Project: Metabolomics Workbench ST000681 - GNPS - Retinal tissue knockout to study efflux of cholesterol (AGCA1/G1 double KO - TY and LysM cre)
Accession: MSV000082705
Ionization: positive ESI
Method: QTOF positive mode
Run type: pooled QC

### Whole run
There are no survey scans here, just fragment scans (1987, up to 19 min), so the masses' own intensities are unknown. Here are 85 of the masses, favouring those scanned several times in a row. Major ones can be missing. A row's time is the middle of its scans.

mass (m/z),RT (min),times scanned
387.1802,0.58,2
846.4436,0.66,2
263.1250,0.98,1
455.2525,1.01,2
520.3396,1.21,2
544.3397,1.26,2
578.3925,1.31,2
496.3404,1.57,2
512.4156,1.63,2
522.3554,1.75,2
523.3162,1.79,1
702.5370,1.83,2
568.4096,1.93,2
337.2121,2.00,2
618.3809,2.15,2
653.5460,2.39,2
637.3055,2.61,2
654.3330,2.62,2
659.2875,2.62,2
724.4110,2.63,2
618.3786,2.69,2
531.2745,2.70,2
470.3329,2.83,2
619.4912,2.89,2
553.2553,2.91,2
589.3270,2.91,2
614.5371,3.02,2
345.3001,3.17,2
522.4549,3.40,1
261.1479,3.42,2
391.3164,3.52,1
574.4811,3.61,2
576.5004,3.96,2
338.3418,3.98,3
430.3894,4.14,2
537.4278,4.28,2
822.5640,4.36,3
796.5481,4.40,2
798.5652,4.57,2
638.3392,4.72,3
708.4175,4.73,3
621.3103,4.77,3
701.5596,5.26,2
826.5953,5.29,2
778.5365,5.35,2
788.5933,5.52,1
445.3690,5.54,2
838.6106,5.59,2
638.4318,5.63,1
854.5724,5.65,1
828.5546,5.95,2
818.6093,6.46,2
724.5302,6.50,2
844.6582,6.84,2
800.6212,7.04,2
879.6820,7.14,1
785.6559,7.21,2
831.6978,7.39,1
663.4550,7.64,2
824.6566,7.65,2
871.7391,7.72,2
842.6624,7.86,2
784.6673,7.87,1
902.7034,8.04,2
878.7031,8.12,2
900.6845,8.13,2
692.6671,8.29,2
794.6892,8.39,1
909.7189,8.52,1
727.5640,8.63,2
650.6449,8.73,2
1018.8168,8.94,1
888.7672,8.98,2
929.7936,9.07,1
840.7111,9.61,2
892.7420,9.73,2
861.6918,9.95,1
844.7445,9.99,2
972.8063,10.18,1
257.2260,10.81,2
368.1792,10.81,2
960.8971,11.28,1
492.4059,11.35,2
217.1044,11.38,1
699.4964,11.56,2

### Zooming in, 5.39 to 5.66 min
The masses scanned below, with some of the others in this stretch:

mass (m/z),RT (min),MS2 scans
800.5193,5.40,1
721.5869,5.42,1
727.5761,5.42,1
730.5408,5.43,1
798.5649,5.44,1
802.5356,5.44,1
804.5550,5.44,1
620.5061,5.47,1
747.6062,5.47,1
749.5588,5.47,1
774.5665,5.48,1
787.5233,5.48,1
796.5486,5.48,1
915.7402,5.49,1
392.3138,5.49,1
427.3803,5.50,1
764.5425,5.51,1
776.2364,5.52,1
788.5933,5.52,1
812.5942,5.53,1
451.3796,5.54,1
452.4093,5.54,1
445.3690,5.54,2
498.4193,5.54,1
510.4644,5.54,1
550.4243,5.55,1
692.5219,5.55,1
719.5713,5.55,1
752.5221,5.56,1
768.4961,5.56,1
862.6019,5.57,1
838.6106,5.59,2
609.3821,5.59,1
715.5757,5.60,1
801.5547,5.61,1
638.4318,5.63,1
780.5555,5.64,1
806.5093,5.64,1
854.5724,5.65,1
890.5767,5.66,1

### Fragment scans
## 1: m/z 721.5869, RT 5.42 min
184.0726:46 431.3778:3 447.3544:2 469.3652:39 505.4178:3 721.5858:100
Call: Ion formula probably C39H82N2O7P+.
Annotated peaks: 184.0726 = C5H15NO4P+; 469.3652 = C24H54O6P+; 721.5858 = C39H82N2O7P+ (precursor)

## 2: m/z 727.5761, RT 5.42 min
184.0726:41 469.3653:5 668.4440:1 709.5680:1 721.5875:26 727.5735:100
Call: SM 36:3;O2, C41H79N2O6P, [M+H]+; sphingomyelin by its class-specific fragments. Sum composition; the individual chains are not resolved.
Annotated peaks: 184.0726 = C5H15NO4P+; 727.5735 = C41H80N2O6P+ (precursor)

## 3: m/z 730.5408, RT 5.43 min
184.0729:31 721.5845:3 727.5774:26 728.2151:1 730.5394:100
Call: Fragments are those of a phosphatidylcholine. Mass fits PC 32:2, C40H76NO8P, as [M+H]+.
Annotated peaks: 184.0729 = C5H15NO4P+; 730.5394 = C40H77NO8P+ (precursor)

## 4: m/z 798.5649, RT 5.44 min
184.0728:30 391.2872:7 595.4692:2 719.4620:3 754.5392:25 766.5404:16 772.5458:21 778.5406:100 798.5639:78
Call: Ion formula probably C44H81NO9P+.

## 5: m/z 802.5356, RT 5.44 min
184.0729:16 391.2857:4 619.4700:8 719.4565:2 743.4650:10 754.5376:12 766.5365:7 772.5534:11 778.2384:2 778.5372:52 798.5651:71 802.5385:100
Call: Ion formula probably C44H78NNaO8P+. Another ion of the same compound would help confirm this.
Annotated peaks: 743.4650 = C41H69NaO8P+ (C3H9N lost); 802.5385 = C44H78NNaO8P+ (precursor)

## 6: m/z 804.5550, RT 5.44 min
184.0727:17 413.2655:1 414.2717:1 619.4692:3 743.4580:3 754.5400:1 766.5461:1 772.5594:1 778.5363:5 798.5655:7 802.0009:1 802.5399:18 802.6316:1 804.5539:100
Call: [M+H]+ of PC 38:7, C46H78NO8P (rule-based lipid annotation). Only the total of carbons and double bonds is known.
Annotated peaks: 184.0727 = C5H15NO4P+; 754.5400 = C42H77NO8P+ (C4H2 lost); 778.5363 = C44H77NO8P+ (C2H2 lost); 804.5539 = C46H79NO8P+ (precursor)

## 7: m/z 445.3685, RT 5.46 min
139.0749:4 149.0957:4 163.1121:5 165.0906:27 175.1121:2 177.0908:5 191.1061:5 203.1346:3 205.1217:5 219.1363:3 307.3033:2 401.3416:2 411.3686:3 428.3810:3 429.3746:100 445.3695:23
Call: Ion formula probably C29H49O3+. The call may need more than this one scan.

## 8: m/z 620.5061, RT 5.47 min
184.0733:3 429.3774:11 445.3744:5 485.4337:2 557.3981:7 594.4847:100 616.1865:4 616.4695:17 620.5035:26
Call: Likely the lipid LPC O-26:1 (C34H70NO6P, [M+H]+).
Annotated peaks: 594.4847 = C32H69NO6P+ (C2H2 lost); 620.5035 = C34H71NO6P+ (precursor)

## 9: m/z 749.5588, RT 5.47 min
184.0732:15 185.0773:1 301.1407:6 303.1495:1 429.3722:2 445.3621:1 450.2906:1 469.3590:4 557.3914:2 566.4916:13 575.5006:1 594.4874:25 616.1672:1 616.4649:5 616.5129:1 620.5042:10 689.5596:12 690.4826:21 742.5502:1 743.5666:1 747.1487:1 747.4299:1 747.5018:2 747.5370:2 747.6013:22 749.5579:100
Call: Elutes with scan 2, and the two masses fit one molecule, C41H79N2O6P, as [M+H]+ there and [M+Na]+ here. The ion is then C41H79N2NaO6P+.
Annotated peaks: 690.4826 = C38H70NNaO6P+ (C3H9N lost); 749.5579 = C41H79N2NaO6P+ (precursor)

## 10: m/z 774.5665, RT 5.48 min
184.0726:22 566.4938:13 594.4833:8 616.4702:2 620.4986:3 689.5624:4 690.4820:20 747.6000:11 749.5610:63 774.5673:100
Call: Ion formula probably C42H81NO9P+. Class: Glycerophospholipids. A better scan would help confirm this.
Annotated peaks: 184.0726 = C5H15NO4P+; 566.4938 = C31H69NO5P+; 690.4820 = C40H69NO6P+; 774.5673 = C42H81NO9P+ (precursor)

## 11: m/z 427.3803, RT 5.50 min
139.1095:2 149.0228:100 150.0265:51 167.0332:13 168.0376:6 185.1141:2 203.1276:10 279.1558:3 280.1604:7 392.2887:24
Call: Ion formula probably C26H51O4+. A better scan would help confirm this.

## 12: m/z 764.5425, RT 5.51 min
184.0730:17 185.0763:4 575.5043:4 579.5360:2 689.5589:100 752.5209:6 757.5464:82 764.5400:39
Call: Ion formula probably C40H79NO10P+. A better scan would help confirm this.

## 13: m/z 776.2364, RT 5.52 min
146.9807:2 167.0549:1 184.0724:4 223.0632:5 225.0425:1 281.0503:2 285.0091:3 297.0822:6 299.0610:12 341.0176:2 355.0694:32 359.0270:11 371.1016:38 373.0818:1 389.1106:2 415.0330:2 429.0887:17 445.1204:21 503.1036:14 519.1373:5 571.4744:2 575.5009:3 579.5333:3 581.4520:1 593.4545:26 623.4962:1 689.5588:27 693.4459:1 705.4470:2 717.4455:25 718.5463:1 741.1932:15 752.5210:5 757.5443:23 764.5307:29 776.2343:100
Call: Reads as siloxane background ion. A better scan would help confirm this.

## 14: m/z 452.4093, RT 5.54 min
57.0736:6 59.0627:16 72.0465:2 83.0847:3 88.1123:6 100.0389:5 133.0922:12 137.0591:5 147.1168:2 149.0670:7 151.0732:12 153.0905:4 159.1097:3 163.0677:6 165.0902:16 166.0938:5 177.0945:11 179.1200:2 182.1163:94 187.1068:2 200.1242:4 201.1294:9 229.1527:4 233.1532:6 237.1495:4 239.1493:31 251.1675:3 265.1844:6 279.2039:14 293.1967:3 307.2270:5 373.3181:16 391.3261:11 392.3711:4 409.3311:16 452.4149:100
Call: Fragments with one fitting formula: 88.1123 C5H14N+. Tentative formulas, best first: C28H54NO3+ 0.28.

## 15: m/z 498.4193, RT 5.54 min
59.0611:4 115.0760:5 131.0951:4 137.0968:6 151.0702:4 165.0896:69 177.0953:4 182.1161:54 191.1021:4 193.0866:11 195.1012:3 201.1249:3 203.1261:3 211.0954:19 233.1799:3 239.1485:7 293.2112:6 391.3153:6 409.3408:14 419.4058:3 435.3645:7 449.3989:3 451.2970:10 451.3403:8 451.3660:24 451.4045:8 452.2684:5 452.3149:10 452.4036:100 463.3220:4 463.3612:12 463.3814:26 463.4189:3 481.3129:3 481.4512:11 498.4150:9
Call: Ion formula probably C29H56NO5+. A better scan would help confirm this.
Annotated peaks: 115.0760 = C6H11O2+; 137.0968 = C9H13O+; 165.0896 = C10H13O2+; 182.1161 = C10H16NO2+; 193.0866 = C11H13O3+; 211.0954 = C11H15O4+; 498.4150 = C29H56NO5+ (precursor)

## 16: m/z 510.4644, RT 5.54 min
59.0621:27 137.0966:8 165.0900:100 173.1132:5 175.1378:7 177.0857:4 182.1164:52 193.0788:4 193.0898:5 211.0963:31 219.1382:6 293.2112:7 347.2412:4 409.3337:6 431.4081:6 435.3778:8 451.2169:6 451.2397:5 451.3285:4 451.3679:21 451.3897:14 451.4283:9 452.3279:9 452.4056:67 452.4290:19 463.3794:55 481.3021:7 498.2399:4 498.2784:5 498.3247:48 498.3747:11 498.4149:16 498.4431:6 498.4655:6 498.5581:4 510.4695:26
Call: Neutral losses: C3H9N to 451.3897. Fragments with one fitting formula: 137.0966 C9H13O+.

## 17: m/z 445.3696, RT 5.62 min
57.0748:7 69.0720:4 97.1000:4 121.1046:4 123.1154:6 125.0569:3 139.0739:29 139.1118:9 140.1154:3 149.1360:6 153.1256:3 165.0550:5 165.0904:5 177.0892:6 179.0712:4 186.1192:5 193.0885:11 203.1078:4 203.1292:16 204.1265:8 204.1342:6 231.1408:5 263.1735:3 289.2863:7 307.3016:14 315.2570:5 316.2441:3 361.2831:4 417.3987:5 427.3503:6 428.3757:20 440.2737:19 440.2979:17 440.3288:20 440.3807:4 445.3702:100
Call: Fragments with one fitting formula: 97.1000 C7H13+.

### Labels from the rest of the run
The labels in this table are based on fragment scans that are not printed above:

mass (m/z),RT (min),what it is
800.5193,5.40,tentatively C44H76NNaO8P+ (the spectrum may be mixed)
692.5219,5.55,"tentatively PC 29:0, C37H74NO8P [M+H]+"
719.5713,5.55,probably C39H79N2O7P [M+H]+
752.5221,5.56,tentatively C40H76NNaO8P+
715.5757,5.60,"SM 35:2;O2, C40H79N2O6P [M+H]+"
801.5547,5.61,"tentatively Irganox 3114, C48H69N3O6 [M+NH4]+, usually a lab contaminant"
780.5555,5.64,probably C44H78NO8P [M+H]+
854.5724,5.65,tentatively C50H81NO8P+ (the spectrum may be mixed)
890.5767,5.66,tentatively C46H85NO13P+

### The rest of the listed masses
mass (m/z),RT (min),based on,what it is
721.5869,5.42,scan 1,tentatively C39H82N2O7P+
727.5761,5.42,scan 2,"SM 36:3;O2, C41H79N2O6P [M+H]+"
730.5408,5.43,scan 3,"PC 32:2, C40H76NO8P [M+H]+"
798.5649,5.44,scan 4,tentatively C44H81NO9P+
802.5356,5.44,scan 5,tentatively C44H78NNaO8P+
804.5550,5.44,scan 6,"PC 38:7, C46H78NO8P [M+H]+"
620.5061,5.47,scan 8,"likely LPC O-26:1, C34H70NO6P [M+H]+"
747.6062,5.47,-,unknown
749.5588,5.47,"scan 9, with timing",probably [M+Na]+ of the molecule that gives 727.5761 (SM 36:3;O2)
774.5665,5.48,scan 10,tentatively C42H81NO9P+
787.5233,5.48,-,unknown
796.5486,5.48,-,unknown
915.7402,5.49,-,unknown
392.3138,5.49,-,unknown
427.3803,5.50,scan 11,tentatively C26H51O4+
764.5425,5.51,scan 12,tentatively C40H79NO10P+
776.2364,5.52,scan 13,probably a siloxane background ion
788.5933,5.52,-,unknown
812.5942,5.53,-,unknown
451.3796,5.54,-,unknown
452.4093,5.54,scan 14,unknown
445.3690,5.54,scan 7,tentatively C29H49O3+
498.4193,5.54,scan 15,tentatively C29H56NO5+
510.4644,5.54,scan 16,unknown
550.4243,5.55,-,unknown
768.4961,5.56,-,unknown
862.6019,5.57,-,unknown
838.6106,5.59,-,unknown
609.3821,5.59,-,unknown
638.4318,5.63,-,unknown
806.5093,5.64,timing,"probably [M+Na]+ of the molecule that gives 801.5547 (tentatively Irganox 3114), usually a lab contaminant"

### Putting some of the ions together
- At 5.42 min, 2 masses probably come from one molecule, SM 36:3;O2 (C41H79N2O6P): 727.5761 [M+H]+ and 749.5588 [M+Na]+.
- At 5.61 min, 2 masses probably come from one molecule, tentatively Irganox 3114 (C48H69N3O6), usually a lab contaminant: 801.5547 [M+NH4]+ and 806.5093 [M+Na]+.